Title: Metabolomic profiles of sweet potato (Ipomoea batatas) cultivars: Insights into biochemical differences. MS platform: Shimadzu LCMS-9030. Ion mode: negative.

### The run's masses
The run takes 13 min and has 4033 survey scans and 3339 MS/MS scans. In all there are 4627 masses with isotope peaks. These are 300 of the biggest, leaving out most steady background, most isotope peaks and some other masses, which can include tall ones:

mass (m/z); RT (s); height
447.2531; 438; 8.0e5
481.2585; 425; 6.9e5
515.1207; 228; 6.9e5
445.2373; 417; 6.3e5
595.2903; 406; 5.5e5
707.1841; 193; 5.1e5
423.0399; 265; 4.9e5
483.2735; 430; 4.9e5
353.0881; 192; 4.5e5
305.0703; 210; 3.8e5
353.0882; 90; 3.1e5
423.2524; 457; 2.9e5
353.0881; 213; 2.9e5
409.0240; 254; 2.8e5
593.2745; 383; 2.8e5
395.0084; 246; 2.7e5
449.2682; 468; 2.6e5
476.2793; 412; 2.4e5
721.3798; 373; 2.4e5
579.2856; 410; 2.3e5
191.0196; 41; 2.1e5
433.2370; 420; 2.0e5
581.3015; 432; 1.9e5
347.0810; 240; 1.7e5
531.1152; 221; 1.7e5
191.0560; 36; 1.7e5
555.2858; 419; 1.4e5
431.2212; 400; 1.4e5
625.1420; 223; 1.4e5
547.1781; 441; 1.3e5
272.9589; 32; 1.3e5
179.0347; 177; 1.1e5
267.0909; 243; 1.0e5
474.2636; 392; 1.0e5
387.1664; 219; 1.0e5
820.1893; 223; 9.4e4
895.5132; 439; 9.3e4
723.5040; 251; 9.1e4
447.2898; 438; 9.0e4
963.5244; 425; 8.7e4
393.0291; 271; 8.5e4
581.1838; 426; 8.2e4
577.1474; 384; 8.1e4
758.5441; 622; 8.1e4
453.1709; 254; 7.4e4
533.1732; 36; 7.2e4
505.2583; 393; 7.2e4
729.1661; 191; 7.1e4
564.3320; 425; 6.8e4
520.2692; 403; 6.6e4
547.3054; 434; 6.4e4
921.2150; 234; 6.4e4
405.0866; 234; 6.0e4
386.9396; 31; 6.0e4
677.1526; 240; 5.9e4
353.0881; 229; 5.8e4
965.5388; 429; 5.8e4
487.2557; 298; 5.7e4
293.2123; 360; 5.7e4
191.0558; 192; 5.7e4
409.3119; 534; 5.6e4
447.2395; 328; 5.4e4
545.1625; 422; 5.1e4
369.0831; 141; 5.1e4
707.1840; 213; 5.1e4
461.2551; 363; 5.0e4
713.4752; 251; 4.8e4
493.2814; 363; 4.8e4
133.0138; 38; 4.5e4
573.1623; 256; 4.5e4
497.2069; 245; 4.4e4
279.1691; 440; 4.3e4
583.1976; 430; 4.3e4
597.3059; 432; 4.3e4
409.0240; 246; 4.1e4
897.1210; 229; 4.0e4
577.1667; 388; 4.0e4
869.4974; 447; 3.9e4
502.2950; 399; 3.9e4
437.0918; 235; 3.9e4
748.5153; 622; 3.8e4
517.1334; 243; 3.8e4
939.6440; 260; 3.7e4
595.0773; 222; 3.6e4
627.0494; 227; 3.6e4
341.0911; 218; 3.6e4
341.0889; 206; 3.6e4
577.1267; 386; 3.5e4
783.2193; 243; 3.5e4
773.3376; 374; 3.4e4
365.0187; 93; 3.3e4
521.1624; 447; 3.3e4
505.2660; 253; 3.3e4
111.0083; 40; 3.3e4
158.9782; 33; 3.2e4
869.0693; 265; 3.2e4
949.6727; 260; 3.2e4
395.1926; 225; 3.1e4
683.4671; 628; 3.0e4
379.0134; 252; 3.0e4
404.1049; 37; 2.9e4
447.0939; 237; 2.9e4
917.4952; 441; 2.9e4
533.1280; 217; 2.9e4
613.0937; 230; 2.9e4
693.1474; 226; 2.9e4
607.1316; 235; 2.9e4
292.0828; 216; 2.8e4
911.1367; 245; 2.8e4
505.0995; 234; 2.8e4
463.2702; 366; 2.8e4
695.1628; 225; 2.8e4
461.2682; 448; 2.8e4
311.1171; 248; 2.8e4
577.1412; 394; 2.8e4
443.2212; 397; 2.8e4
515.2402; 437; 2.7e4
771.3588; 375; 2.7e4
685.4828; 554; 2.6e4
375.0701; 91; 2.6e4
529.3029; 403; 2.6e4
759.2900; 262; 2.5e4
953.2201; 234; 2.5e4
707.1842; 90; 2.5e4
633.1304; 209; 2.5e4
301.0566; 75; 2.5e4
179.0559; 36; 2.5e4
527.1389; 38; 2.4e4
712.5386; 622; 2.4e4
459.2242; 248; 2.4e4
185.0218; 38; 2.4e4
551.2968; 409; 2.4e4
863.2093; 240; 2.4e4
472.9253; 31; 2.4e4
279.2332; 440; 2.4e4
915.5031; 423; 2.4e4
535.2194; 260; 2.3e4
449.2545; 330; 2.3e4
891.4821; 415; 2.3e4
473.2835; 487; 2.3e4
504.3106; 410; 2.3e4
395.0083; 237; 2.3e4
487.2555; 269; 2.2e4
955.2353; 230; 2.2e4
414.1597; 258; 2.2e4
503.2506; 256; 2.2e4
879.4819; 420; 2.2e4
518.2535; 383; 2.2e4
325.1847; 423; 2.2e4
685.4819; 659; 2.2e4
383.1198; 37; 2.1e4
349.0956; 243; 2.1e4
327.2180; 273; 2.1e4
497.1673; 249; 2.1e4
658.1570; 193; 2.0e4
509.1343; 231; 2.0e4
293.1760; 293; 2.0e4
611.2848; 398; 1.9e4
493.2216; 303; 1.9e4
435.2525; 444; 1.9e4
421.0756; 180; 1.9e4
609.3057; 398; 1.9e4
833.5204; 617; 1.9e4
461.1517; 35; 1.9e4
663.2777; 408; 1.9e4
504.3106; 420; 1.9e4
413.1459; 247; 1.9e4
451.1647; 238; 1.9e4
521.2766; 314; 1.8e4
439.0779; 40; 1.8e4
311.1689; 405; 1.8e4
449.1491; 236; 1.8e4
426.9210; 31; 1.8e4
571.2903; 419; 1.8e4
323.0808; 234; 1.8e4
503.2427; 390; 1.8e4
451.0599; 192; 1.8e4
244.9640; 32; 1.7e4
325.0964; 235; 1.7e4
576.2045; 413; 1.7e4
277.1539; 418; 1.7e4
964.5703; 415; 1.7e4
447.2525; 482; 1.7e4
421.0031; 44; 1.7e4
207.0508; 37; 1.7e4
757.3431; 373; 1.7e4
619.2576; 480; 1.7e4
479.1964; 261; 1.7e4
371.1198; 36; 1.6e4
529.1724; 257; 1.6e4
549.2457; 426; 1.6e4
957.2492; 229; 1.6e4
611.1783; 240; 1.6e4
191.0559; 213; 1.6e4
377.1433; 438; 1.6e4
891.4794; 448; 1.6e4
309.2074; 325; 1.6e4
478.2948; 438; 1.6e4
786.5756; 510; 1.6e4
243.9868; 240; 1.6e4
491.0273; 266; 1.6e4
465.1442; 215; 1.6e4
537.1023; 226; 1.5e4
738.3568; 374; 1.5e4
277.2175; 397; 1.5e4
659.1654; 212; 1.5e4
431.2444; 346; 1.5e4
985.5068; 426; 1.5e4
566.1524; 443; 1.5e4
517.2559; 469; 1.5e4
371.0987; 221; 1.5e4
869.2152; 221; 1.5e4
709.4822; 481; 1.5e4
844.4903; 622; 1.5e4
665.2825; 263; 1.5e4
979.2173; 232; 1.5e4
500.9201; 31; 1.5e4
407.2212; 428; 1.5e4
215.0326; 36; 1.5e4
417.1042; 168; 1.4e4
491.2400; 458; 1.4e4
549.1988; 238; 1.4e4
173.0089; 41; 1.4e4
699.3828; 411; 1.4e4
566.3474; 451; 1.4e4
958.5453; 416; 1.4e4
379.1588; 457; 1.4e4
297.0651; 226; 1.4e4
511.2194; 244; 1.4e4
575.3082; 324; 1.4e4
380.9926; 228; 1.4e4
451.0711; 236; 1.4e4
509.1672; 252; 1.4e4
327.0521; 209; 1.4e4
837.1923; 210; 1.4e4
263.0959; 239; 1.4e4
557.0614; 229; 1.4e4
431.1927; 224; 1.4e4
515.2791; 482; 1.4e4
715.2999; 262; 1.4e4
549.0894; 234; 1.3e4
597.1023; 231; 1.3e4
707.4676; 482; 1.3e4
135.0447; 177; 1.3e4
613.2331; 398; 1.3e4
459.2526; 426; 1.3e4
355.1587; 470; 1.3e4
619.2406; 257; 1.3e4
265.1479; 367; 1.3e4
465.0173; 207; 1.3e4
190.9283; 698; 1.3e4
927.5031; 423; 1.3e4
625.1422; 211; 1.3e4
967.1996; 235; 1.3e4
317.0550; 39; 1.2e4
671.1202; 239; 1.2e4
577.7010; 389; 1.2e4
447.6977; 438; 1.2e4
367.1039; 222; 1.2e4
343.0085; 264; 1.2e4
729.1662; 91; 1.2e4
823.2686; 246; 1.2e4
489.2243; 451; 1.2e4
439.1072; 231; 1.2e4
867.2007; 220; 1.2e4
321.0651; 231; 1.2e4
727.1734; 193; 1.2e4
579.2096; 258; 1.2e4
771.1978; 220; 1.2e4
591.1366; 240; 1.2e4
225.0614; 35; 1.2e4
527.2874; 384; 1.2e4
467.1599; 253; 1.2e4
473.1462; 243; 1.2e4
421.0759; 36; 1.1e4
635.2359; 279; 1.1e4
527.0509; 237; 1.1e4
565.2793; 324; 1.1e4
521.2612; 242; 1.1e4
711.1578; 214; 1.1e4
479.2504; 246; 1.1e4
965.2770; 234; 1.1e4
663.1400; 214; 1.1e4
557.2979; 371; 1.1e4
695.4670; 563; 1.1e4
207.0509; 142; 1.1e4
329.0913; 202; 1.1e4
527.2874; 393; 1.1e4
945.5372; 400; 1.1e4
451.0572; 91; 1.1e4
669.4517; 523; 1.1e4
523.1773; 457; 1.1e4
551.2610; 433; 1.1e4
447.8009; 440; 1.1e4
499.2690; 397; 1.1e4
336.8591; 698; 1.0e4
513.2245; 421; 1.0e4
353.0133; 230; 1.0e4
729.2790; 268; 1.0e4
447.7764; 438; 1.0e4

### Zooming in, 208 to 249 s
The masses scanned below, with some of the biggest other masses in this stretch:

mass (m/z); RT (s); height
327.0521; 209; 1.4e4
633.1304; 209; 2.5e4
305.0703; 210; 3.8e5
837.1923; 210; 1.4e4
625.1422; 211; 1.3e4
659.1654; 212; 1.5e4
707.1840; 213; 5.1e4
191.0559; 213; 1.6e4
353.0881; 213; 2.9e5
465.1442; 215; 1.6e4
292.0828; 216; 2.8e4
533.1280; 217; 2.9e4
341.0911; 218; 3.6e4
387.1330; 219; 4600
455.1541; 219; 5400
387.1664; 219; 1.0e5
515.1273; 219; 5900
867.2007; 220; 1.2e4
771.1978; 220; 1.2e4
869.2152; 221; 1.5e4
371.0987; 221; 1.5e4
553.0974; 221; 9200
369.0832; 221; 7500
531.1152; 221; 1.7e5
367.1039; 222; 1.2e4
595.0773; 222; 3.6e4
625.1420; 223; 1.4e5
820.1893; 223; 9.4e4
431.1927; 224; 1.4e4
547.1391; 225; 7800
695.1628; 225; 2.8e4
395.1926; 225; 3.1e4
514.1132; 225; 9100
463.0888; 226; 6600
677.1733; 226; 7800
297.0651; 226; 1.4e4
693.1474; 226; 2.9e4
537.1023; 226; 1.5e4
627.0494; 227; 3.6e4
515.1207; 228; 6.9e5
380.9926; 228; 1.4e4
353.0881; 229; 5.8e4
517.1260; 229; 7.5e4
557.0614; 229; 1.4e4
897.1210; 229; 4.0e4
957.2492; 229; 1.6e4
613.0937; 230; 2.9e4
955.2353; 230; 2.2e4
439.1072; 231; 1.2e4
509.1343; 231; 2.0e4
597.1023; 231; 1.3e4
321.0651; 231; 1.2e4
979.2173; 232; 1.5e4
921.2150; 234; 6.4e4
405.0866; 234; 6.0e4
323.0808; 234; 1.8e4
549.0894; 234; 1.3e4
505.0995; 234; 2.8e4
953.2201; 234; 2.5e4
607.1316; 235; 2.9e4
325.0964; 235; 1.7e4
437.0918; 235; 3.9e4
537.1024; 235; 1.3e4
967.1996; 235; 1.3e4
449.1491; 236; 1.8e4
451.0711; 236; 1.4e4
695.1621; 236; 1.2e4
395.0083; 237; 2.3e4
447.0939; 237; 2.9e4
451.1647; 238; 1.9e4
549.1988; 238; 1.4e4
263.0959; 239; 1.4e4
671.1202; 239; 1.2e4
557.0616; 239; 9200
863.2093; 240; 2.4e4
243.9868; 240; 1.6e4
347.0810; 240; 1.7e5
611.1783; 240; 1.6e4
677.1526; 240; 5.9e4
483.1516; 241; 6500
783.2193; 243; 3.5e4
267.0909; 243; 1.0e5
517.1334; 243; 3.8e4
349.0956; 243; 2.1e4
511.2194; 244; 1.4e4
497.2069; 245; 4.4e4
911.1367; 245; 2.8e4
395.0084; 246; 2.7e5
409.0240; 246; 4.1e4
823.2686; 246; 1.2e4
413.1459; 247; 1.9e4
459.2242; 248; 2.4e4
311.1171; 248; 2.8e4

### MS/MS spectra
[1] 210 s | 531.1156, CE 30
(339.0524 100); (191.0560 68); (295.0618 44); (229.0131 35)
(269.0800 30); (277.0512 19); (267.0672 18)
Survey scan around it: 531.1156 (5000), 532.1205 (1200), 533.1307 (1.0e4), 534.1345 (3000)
Ion C25H23O13-, likely [M-H]- of C25H24O13; structure open.

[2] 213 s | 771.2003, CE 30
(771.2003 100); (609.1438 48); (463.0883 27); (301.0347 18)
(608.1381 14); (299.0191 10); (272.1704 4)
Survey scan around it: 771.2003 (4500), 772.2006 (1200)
Tentatively moricandin, CC1OC(Oc2cc(O)c3c(=O)c(OC4OC(CO)C(O)C(O)C4O)c(-c4ccc(OC5OC(CO)C(O)C(O)C5O)c(O)c4)oc3c2)C(O)C(O)C1O or a related isomer (C33H40O21, [M-H]-). Class: Flavonoids.
Fragment ions:
- m/z 301.0347 C15H9O7-
- m/z 463.0883 C21H19O12-
- m/z 608.1381 C27H28O16-•
- m/z 609.1438 C27H29O16-
- m/z 771.2003 C33H39O21- (precursor)

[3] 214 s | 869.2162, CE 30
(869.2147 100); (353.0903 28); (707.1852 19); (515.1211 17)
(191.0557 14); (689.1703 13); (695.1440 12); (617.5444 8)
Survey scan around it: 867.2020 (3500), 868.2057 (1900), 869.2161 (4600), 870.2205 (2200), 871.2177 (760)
Ion C41H41O21-, likely [M-H]- of C41H42O21; structure open.
Fragment ions:
- m/z 191.0557 C7H11O6-
- m/z 515.1211 C25H23O12-
- m/z 689.1703 C32H33O17-
- m/z 695.1440 C30H31O19-
- m/z 707.1852 C32H35O18-
- m/z 869.2147 C41H41O21- (precursor)

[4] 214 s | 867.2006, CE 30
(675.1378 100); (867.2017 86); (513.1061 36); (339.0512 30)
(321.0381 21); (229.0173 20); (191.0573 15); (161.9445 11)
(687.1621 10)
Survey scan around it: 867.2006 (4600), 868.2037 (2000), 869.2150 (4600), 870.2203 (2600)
Ion formula probably C41H39O21-.
Fragment ions:
- m/z 339.0512 C18H11O7-
- m/z 675.1378 C34H27O15-
- m/z 867.2017 C41H39O21- (precursor)

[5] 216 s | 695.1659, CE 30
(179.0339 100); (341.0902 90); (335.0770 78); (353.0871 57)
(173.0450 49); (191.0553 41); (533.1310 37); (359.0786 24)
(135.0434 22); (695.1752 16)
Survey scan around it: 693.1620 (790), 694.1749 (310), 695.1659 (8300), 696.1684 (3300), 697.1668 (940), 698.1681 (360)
Ion C34H31O16-, likely [M-H]- of C34H32O16; structure open.
Structure candidates for C34H32O16 [M-H]-, most likely first:
- O=C(C=Cc1ccc(O)c(O)c1)OC1CC(O)(C(=O)O)CC(O)C1OC(=O)C1C(c2ccc(O)c(O)c2)C(C(=O)O)C1c1ccc(O)c(O)c1 (in silico) (7%)
- O=C(C=Cc1ccc(O)c(O)c1)OC1C(O)CC(O)(C(=O)O)CC1OC(=O)C1C(c2ccc(O)c(O)c2)C(C(=O)O)C1c1ccc(O)c(O)c1 (in silico) (5%)
- none of these (88%)
Fragment ions:
- m/z 173.0450 C7H9O5-
- m/z 179.0339 C9H7O4-
- m/z 191.0553 C7H11O6-
- m/z 335.0770 C16H15O8-
- m/z 353.0871 C16H17O9-
- m/z 359.0786 C18H15O8-
- m/z 533.1310 C25H25O13-

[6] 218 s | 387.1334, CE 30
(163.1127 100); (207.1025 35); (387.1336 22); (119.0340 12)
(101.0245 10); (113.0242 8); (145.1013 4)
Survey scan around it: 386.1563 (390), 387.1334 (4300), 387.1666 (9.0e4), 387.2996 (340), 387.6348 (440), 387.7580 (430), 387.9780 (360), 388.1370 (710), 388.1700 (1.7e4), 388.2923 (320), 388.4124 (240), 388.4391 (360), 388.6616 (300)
Low-mass fragments fit 163.1127 C11H15O-, 113.0242 C5H5O3-, 101.0245 C4H5O3-. No confident formula. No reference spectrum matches. The spectrum may be mixed.

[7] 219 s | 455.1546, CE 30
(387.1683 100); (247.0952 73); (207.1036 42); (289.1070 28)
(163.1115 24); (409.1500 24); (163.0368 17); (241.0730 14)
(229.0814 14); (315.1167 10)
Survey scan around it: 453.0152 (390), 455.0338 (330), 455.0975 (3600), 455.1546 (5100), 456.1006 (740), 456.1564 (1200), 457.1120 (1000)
Composition C19H28NaO11-; not identified further. This ion alone may not settle the call.

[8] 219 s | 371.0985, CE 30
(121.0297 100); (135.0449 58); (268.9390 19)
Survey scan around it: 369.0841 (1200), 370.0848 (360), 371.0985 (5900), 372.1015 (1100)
Ion formula probably C16H19O10-.
Fragment ions:
- m/z 121.0297 C7H5O2-
- m/z 135.0449 C8H7O2-

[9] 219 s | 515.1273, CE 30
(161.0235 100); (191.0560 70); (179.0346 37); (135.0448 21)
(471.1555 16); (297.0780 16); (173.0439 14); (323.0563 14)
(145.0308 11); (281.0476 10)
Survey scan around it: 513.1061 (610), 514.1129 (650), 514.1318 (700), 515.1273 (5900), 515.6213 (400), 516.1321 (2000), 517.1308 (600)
C17H25F2N4O10S- fits the precursor's mass; [M-H]- of C17H26F2N4O10S. Structure not assigned.
Fragment ions:
- m/z 135.0448 C8H7O2-
- m/z 191.0560 C7H11O6-
- m/z 471.1555 C16H25F2N4O10-

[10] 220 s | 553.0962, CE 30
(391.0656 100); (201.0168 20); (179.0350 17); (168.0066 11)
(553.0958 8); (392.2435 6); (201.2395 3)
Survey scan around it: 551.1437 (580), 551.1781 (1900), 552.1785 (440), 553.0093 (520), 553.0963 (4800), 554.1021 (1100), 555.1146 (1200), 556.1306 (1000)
Elutes with scan 1, and the two masses fit one molecule, C25H24O13, as [M-H]- there and [M+Na-2H]- here. The ion is then C25H22NaO13-.
Fragment ions:
- m/z 168.0066 C7H4O5-•
- m/z 179.0350 C9H7O4-
- m/z 201.0168 C9H6NaO4-
- m/z 553.0958 C25H22NaO13- (precursor)

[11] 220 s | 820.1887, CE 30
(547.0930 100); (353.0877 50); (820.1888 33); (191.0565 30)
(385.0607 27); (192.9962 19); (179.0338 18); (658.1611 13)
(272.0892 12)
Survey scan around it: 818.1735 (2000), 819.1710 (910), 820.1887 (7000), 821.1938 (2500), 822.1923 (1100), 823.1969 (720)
Ion formula probably C35H38N3O18S-.
Fragment ions:
- m/z 179.0338 C7H5N3O3-•
- m/z 191.0565 C7H11O6-
- m/z 192.9962 C9H5O3S-
- m/z 272.0892 C10H14N3O6-
- m/z 820.1888 C35H38N3O18S- (precursor)

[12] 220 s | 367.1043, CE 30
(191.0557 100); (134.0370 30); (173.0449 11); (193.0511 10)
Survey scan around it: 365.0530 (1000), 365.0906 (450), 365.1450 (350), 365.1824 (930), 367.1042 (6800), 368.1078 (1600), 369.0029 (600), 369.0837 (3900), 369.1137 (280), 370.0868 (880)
[M-H]- of C17H20O9: 3-O-Feruloylquinic acid, COc1cc(C=CC(=O)OC2CC(O)(C(=O)O)CC(O)C2O)ccc1O, or an isomer much like it.
Structure candidates for C17H20O9 [M-H]-, most likely first:
- 3-O-Feruloylquinic acid, COc1cc(C=CC(=O)OC2CC(O)(C(=O)O)CC(O)C2O)ccc1O (21%)
- 4-Feruloylquinic acid, COc1cc(C=CC(=O)OC2C(O)CC(O)(C(=O)O)CC2O)ccc1O (6%)
- COc1ccc(C=CC(=O)OC2CC(O)(C(=O)O)CC(O)C2O)cc1O (4%)
- none of these (69%)
Fragment ions:
- m/z 134.0370 C8H6O2-•
- m/z 173.0449 C7H9O5-
- m/z 191.0557 C7H11O6-
- m/z 193.0511 C10H9O4-

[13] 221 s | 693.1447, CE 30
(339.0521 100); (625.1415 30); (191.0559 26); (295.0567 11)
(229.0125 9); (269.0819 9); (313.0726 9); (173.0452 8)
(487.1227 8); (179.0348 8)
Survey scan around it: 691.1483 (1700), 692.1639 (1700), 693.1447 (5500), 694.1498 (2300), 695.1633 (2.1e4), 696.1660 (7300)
Ion C34H29O16-, likely [M-H]- of C34H30O16; structure open.
Fragment ions:
- m/z 173.0452 C7H9O5-
- m/z 179.0348 C9H7O4-
- m/z 191.0559 C7H11O6-
- m/z 269.0819 C16H13O4-
- m/z 313.0726 C17H13O6-
- m/z 339.0521 C18H11O7-
- m/z 487.1227 C24H23O11-

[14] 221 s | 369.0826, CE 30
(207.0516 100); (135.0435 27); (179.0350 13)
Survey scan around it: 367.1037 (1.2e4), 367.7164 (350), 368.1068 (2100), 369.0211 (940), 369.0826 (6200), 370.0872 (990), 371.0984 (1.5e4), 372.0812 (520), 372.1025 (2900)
Ion C16H17O10-, likely [M-H]- of C16H18O10; structure open.
Structure candidates for C16H18O10 [M-H]-, most likely first:
- O=C(C=Cc1ccc(O)c(O)c1)OC1CC(O)(C(=O)O)C(O)C(O)C1O (21%)
- O=C(C=Cc1ccc(O)c(O)c1)OC1C(O)C(O)CC(O)(C(=O)O)C1O (in silico) (9%)
- none of these (70%)
Fragment ions:
- m/z 179.0350 C9H7O4-
- m/z 207.0516 C7H11O7-

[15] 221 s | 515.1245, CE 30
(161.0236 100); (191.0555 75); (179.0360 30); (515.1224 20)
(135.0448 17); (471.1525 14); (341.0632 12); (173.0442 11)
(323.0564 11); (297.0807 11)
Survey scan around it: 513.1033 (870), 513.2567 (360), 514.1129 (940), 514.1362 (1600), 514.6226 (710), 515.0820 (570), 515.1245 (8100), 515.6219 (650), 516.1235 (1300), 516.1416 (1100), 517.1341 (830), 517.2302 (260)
No confident formula. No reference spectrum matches.

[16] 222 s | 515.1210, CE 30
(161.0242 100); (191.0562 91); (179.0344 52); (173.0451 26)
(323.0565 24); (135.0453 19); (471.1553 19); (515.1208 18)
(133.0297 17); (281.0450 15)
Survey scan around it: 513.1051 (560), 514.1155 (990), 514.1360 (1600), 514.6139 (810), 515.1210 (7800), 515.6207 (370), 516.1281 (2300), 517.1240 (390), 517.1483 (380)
Level 3: C25H24O12 | [M-H]- | Isochlorogenic acid A or isomer | O=C(C=Cc1ccc(O)c(O)c1)OC1CC(O)(C(=O)O)CC(OC(=O)C=Cc2ccc(O)c(O)c2)C1O The isomer 3,4-di-O-caffeoylquinic acid (O=C(C=Cc1ccc(O)c(O)c1)OC1CC(O)(C(=O)O)CC(O)C1OC(=O)C=Cc1ccc(O)c(O)c1) fits about as well. Compound class: Organooxygen compounds.
Fragment ions:
- m/z 135.0453 C8H7O2-
- m/z 161.0242 C9H5O3-
- m/z 173.0451 C7H9O5-
- m/z 179.0344 C9H7O4-
- m/z 191.0562 C7H11O6-
- m/z 515.1208 C25H23O12- (precursor)

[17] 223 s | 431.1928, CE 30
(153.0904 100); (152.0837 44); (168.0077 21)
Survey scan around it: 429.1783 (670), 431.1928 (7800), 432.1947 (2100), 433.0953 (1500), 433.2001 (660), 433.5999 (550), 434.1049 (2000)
Ion formula probably C20H31O10-. This scan alone may not settle the call. Some main peaks are unassigned, so the spectrum may be mixed.

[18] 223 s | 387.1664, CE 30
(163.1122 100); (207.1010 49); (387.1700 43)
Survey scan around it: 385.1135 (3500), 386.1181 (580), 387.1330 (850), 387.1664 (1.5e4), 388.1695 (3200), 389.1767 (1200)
[M-H]- of C18H28O9; probably 12:4+3O fatty acyl hexoside, O=C(O)CC1CCC(=O)C1CC=CCCOC1OC(CO)C(O)C(O)C1O or a near isomer. Class: Fatty Acyls.
Structure candidates for C18H28O9 [M-H]-, most likely first:
- 12:4+3O fatty acyl hexoside, O=C(O)CC1CCC(=O)C1CC=CCCOC1OC(CO)C(O)C(O)C1O (43%)
- none of these (57%)
Fragment ions:
- m/z 163.1122 C11H15O-
- m/z 387.1700 C18H27O9- (precursor)

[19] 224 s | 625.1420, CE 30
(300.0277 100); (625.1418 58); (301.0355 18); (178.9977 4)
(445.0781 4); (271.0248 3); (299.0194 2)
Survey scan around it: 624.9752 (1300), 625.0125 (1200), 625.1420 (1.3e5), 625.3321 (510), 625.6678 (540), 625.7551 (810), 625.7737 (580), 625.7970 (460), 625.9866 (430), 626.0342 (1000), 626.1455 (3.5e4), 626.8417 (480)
[M-H]-, C27H30O17, O=c1c(OC2OC(CO)C(O)C(O)C2OC2OC(CO)C(O)C(O)C2O)c(-c2ccc(O)c(O)c2)oc2cc(O)cc(O)c12, Quercetin 3-O-sophoroside [level 2] The spectrum does not separate it from Quercetin 3-gentiobioside (O=c1c(OC2OC(COC3OC(CO)C(O)C(O)C3O)C(O)C(O)C2O)c(-c2ccc(O)c(O)c2)oc2cc(O)cc(O)c12). Class: Phenylpropanoids and polyketides / Flavonoids.
Fragment ions:
- m/z 300.0277 C15H8O7-•
- m/z 301.0355 C15H9O7-
- m/z 625.1418 C27H29O17- (precursor)

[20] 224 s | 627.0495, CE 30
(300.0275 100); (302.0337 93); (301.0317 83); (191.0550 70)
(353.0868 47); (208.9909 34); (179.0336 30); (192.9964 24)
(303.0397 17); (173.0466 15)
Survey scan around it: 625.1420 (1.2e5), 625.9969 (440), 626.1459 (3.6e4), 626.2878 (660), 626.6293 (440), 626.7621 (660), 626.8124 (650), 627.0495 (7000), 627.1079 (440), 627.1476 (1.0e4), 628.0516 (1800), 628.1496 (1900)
Ion C25H23O15S2-, likely [M-H]- of C25H24O15S2; structure open. This scan alone may not settle the call. The spectrum may be mixed.
Fragment ions:
- m/z 173.0466 C8H13S2-
- m/z 192.9964 C9H5O3S-
- m/z 208.9909 C9H5O4S-
- m/z 353.0868 C16H17O9-

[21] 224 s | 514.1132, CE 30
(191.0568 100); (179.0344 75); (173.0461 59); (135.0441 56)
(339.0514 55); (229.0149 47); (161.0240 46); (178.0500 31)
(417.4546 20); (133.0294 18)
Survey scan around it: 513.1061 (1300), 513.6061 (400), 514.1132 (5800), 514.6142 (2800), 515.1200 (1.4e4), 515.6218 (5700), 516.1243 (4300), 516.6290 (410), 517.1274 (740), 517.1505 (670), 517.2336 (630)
Likely multiply charged ion. This ion alone may not settle the call.

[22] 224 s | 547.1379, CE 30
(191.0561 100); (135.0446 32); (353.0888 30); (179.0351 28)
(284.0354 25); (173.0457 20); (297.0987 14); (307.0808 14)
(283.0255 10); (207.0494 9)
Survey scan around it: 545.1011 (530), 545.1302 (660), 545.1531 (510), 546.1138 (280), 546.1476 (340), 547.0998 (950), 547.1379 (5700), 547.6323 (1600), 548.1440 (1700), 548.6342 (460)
Ion formula probably C26H25O13-. The selected precursor is its M+2 isotope peak.

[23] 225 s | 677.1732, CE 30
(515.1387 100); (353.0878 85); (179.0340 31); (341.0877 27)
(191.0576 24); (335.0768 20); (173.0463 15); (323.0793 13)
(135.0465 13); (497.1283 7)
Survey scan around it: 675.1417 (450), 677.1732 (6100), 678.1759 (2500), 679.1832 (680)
Ion C31H33O17-, likely [M-H]- of C31H34O17; structure open. Class: Organooxygen compounds.
Structure candidates for C31H34O17 [M-H]-, most likely first:
- O=C(C=Cc1ccc(O)c(O)c1)OC1CC(O)(C(=O)O)CC(O)C1OC(=O)C=Cc1ccc(OC2OC(CO)C(O)C(O)C2O)c(O)c1 (16%)
- O=C(C=Cc1ccc(OC2OC(CO)C(O)C(O)C2O)c(O)c1)OC1CC(OC(=O)C=Cc2ccc(O)c(O)c2)(C(=O)O)CC(O)C1O (4%)
- none of these (80%)
Fragment ions:
- m/z 173.0463 C7H9O5-
- m/z 179.0340 C9H7O4-
- m/z 335.0768 C16H15O8-
- m/z 341.0877 C15H17O9-
- m/z 353.0878 C16H17O9-
- m/z 497.1283 C22H25O13-
- m/z 515.1387 C22H27O14-

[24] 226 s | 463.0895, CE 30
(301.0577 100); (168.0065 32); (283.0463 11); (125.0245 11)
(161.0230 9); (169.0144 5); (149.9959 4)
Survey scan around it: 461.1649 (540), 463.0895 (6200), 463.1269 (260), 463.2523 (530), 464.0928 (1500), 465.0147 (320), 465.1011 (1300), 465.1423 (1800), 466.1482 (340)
Ion formula probably C21H19O12-.
Fragment ions:
- m/z 125.0245 C6H5O3-
- m/z 168.0065 C7H4O5-•
- m/z 169.0144 C7H5O5-
- m/z 283.0463 C12H11O8-
- m/z 301.0577 C12H13O9-

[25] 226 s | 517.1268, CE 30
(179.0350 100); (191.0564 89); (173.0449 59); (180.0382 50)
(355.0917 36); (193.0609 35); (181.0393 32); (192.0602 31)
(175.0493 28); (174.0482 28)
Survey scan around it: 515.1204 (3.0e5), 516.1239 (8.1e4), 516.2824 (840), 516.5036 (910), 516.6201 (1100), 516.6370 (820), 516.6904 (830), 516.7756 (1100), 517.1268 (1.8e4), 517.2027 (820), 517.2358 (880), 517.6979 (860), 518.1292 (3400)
[M-H]- of C25H24O12; best candidate, uncertain: 3,4-di-O-caffeoylquinic acid, O=C(C=Cc1ccc(O)c(O)c1)OC1CC(O)(C(=O)O)CC(O)C1OC(=O)C=Cc1ccc(O)c(O)c1. Class: Organooxygen compounds. The selected precursor is its M+2 isotope peak.

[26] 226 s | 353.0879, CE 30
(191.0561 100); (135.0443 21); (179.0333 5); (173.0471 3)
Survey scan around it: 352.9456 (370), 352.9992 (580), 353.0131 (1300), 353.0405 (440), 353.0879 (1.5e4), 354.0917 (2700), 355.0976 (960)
Composition C16H17O9-; not identified further. Possibly formed in the source.
Fragment ions:
- m/z 135.0443 C8H7O2-
- m/z 191.0561 C7H11O6-

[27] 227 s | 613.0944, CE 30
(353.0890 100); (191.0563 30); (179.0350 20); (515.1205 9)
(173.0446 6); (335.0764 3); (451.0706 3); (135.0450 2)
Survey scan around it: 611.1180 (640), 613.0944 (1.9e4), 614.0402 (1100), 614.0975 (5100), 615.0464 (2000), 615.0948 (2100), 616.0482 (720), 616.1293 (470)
Tentative formulas, best first: C19H27N4O15P2-, score 0.25. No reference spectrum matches.

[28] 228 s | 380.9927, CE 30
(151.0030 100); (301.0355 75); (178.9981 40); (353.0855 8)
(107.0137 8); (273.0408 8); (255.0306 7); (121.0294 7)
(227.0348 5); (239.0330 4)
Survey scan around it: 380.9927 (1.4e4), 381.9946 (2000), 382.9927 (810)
Composition C15H9O10S-; not identified further. Class: Flavonoids.
Fragment ions:
- m/z 121.0294 C7H5O2-
- m/z 227.0348 C13H7O4-
- m/z 273.0408 C14H9O6-
- m/z 301.0355 C15H9O7-

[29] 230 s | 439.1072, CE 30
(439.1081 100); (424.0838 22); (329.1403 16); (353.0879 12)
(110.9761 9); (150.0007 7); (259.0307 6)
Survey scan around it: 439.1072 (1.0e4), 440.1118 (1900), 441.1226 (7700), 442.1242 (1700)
Ion formula probably C20H23O9S-.
Structure candidates for C20H24O9S [M-H]-, most likely first:
- COc1cc(C2Oc3c(OC)cc(CCCOS(=O)(=O)O)cc3C2CO)ccc1O (16%)
- none of these (84%)
Fragment ions:
- m/z 110.9761 CH3O4S-
- m/z 329.1403 C19H21O5-
- m/z 353.0879 C16H17O9-
- m/z 424.0838 C19H20O9S-•
- m/z 439.1081 C20H23O9S- (precursor)

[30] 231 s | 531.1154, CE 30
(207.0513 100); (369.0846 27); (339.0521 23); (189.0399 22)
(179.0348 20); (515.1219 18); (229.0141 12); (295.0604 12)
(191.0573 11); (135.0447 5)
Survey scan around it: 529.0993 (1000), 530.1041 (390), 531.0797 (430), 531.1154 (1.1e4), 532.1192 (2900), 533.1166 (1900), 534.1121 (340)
Ion C25H23O13-, likely [M-H]- of C25H24O13; structure open.
Structure candidates for C25H24O13 [M-H]-, most likely first:
- O=C(C=Cc1ccc(O)c(O)c1)OOC1CC(O)(C(=O)O)CC(O)C1OC(=O)C=Cc1ccc(O)c(O)c1 (13%)
- none of these (87%)
Fragment ions:
- m/z 135.0447 C8H7O2-
- m/z 179.0348 C9H7O4-
- m/z 189.0399 C7H9O6-
- m/z 207.0513 C7H11O7-
- m/z 295.0604 C17H11O5-
- m/z 339.0521 C18H11O7-

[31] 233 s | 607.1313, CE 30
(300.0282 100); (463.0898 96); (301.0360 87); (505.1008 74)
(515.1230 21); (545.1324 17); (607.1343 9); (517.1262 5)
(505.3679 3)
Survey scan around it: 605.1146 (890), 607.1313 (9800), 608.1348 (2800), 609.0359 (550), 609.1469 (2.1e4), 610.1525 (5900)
Composition C27H27O16-; not identified further. Class: Flavonoids.
Fragment ions:
- m/z 300.0282 C15H8O7-•
- m/z 301.0360 C15H9O7-
- m/z 463.0898 C21H19O12-
- m/z 607.1343 C27H27O16- (precursor)

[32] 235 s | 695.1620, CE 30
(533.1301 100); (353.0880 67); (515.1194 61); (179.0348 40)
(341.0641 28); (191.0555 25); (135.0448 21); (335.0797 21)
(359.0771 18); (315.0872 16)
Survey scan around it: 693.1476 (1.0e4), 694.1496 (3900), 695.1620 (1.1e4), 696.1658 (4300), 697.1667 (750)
Composition C34H31O16-; not identified further. Class: Organooxygen compounds.
Fragment ions:
- m/z 135.0448 C8H7O2-
- m/z 179.0348 C9H7O4-
- m/z 191.0555 C7H11O6-
- m/z 315.0872 C17H15O6-
- m/z 353.0880 C16H17O9-
- m/z 359.0771 C18H15O8-
- m/z 515.1194 C25H23O12-
- m/z 533.1301 C25H25O13-

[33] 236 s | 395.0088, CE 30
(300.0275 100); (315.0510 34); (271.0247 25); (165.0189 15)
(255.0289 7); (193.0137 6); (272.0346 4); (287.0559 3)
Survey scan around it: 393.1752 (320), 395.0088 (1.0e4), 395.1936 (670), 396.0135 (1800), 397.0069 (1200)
Ion C16H11O10S-, likely [M-H]- of C16H12O10S; structure open. Class: Flavonoids.
Structure candidates for C16H12O10S [M-H]-, most likely first:
- Persicarin, COc1cc(-c2oc3cc(O)cc(O)c3c(=O)c2OS(=O)(=O)O)ccc1O (7%)
- COc1c(-c2ccc(O)c(OS(=O)(=O)O)c2)oc2cc(O)cc(O)c2c1=O (in silico) (7%)
- Tamarixetin 3-O-sulfate, COc1ccc(-c2oc3cc(O)cc(O)c3c(=O)c2OS(=O)(=O)O)cc1O (5%)
- none of these (81%)
Fragment ions:
- m/z 165.0189 C8H5O4-
- m/z 193.0137 C9H5O5-
- m/z 300.0275 C15H8O7-•
- m/z 315.0510 C16H11O7-

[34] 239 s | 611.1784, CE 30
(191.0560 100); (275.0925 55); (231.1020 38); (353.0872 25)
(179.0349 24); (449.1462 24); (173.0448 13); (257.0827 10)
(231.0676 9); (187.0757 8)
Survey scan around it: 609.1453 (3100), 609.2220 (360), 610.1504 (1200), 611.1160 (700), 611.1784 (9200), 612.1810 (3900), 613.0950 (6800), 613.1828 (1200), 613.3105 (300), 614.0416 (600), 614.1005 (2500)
Ion C31H31O13-, likely [M-H]- of C31H32O13; structure open. Class: Organooxygen compounds.
Fragment ions:
- m/z 173.0448 C7H9O5-
- m/z 179.0349 C9H7O4-
- m/z 187.0757 C12H11O2-
- m/z 191.0560 C7H11O6-
- m/z 231.1020 C14H15O3-
- m/z 257.0827 C15H13O4-
- m/z 275.0925 C15H15O5-
- m/z 353.0872 C16H17O9-
- m/z 449.1462 C22H25O10-

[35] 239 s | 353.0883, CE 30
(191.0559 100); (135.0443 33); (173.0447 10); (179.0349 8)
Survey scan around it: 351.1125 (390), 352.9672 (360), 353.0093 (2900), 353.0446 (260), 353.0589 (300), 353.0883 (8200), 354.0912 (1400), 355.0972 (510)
Composition C16H17O9-; not identified further. Class: Cinnamic acids and derivatives. Possibly formed in the source.
Fragment ions:
- m/z 135.0443 C8H7O2-
- m/z 173.0447 C7H9O5-
- m/z 179.0349 C9H7O4-
- m/z 191.0559 C7H11O6-

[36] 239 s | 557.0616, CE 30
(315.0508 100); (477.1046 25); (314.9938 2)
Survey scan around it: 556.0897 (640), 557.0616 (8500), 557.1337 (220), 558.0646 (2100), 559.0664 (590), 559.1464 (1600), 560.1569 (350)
Ion C22H21O15S-, likely [M-H]- of C22H22O15S; structure open.
Fragment ions:
- m/z 315.0508 C16H11O7-
- m/z 477.1046 C22H21O12-

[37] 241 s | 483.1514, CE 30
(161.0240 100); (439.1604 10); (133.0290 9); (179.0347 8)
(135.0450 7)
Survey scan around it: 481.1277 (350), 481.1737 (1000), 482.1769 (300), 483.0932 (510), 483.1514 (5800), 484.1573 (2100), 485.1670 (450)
Ion C22H27O12-, likely [M-H]- of C22H28O12; structure open.
Fragment ions:
- m/z 133.0290 C8H5O2-
- m/z 135.0450 C8H7O2-
- m/z 161.0240 C9H5O3-
- m/z 179.0347 C9H7O4-
- m/z 439.1604 C21H27O10-

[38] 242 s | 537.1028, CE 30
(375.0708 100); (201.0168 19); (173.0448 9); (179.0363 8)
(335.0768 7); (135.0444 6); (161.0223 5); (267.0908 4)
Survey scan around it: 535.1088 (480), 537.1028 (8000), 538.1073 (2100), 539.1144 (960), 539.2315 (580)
[M+Na-2H]- of C25H24O12, probably 3,4-di-O-caffeoylquinic acid, O=C(C=Cc1ccc(O)c(O)c1)OC1CC(O)(C(=O)O)CC(O)C1OC(=O)C=Cc1ccc(O)c(O)c1. Class: Organooxygen compounds. This ion alone may not settle the call.
Fragment ions:
- m/z 135.0444 C8H7O2- (*C=Cc1ccc(O)c(O)c1)
- m/z 161.0223 C7H6NaO3-
- m/z 173.0448 C7H9O5-
- m/z 201.0168 C9H6NaO4-
- m/z 335.0768 C16H15O8-

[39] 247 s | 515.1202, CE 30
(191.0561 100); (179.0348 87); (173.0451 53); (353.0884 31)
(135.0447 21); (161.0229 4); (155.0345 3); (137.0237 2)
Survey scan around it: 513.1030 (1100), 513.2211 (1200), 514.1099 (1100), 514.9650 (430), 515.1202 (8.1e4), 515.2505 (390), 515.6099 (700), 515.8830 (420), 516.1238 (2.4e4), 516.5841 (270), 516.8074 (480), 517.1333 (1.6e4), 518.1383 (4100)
[M-H]- of C25H24O12, probably 3,4-di-O-caffeoylquinic acid, O=C(C=Cc1ccc(O)c(O)c1)OC1CC(O)(C(=O)O)CC(O)C1OC(=O)C=Cc1ccc(O)c(O)c1. Class: Organooxygen compounds.
Structure candidates for C25H24O12 [M-H]-, most likely first:
- 3,4-di-O-caffeoylquinic acid, O=C(C=Cc1ccc(O)c(O)c1)OC1CC(O)(C(=O)O)CC(O)C1OC(=O)C=Cc1ccc(O)c(O)c1 (70%)
- Isochlorogenic acid A, O=C(C=Cc1ccc(O)c(O)c1)OC1CC(O)(C(=O)O)CC(OC(=O)C=Cc2ccc(O)c(O)c2)C1O (5%)
- none of these (25%)
Fragment ions:
- m/z 135.0447 C8H7O2- (*C=Cc1ccc(O)c(O)c1)
- m/z 173.0451 C7H9O5-
- m/z 179.0348 C9H7O4- caffeate
- m/z 191.0561 C7H11O6- quinate
- m/z 353.0884 C16H17O9-

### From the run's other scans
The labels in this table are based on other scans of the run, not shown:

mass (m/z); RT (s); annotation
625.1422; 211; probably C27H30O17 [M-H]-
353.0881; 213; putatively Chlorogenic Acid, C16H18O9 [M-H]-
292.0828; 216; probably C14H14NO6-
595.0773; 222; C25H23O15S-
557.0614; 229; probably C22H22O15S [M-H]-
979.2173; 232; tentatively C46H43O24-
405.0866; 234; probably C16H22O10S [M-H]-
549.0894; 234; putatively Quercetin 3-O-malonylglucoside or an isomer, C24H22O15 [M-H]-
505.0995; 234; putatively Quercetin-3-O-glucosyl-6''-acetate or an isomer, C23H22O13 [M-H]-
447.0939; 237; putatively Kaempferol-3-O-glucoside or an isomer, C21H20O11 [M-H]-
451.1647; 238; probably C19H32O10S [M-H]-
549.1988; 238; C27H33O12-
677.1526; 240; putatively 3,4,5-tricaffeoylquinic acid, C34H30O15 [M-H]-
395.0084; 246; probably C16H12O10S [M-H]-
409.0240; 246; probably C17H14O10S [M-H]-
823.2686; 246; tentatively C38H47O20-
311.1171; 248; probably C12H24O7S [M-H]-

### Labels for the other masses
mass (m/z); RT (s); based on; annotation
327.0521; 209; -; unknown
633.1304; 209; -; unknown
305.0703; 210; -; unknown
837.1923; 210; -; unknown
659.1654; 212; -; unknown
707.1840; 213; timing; probably [2M-H]- of the molecule that gives 353.0881 (putatively Chlorogenic Acid)
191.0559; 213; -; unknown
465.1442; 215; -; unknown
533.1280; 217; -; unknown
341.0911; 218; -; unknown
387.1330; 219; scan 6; unknown
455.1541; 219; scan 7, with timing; probably [M-H+HCOONa]- of the molecule that gives 387.1664 (likely 12:4+3O fatty acyl hexoside or an isomer)
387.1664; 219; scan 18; likely 12:4+3O fatty acyl hexoside or an isomer, C18H28O9 [M-H]-
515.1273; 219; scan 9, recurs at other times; probably C17H26F2N4O10S [M-H]- (perhaps background, or a peak's tail)
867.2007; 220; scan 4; tentatively C41H39O21-
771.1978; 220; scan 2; tentatively moricandin or an isomer, C33H40O21 [M-H]-
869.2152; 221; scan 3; probably C41H42O21 [M-H]-
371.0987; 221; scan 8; tentatively C16H19O10-
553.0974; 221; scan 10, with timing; probably [M+Na-2H]- of the molecule that gives 531.1152 (C25H24O13)
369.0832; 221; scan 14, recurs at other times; probably C16H18O10 [M-H]- (perhaps background, or a peak's tail)
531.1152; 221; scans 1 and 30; probably C25H24O13 [M-H]-
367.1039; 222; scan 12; 3-O-Feruloylquinic acid or an isomer, C17H20O9 [M-H]-
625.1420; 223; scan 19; putatively Quercetin 3-O-sophoroside or an isomer, C27H30O17 [M-H]-
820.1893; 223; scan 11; tentatively C35H38N3O18S-
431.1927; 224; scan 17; tentatively C20H31O10- (the spectrum may be mixed)
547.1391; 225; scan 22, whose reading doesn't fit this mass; unknown
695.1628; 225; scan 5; probably C34H32O16 [M-H]-
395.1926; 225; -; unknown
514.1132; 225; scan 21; probably a multiply charged ion
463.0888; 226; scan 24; tentatively C21H19O12-
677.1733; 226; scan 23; probably C31H34O17 [M-H]-
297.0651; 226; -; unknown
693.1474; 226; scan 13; probably C34H30O16 [M-H]-
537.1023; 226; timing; probably [M+Na-2H]- of the molecule that gives 515.1207 (likely 3,4-di-O-caffeoylquinic acid)
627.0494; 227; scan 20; probably C25H24O15S2 [M-H]- (the spectrum may be mixed)
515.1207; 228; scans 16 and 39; likely 3,4-di-O-caffeoylquinic acid, C25H24O12 [M-H]-
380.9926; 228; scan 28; C15H9O10S-
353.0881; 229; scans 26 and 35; C16H17O9-
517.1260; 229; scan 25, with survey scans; probably an isotope peak of 515.1207
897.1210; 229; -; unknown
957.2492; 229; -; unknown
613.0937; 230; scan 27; unknown
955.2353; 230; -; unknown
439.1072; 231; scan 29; tentatively C20H23O9S-
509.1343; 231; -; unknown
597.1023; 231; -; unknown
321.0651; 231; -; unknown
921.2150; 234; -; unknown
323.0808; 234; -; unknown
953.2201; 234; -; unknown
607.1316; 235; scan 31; C27H27O16-
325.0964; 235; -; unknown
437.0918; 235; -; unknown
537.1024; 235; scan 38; likely 3,4-di-O-caffeoylquinic acid, C25H24O12 [M+Na-2H]-
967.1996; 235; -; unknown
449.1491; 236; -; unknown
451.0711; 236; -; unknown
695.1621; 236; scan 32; C34H31O16-
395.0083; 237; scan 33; probably C16H12O10S [M-H]-
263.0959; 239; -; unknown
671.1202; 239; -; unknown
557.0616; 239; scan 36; probably C22H22O15S [M-H]-
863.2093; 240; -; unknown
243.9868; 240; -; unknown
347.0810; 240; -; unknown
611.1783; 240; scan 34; probably C31H32O13 [M-H]-
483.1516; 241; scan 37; probably C22H28O12 [M-H]-
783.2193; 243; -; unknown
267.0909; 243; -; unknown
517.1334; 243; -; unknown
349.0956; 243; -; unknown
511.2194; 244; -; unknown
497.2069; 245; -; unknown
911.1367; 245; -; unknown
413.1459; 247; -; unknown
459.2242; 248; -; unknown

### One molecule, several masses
- At 213 s, 2 masses probably come from one molecule, putatively Chlorogenic Acid (C16H18O9): 353.0881 [M-H]- and 707.1840 [2M-H]-.
- At 219 s, 2 masses probably come from one molecule, likely 12:4+3O fatty acyl hexoside or an isomer (C18H28O9): 387.1664 [M-H]- and 455.1541 [M-H+HCOONa]-.
- At 221 s, 2 masses probably come from one molecule, C25H24O13: 531.1152 [M-H]- and 553.0974 [M+Na-2H]-.
- At 228 s, 2 masses probably come from one molecule, likely 3,4-di-O-caffeoylquinic acid (C25H24O12): 515.1207 [M-H]- and 537.1023 [M+Na-2H]-.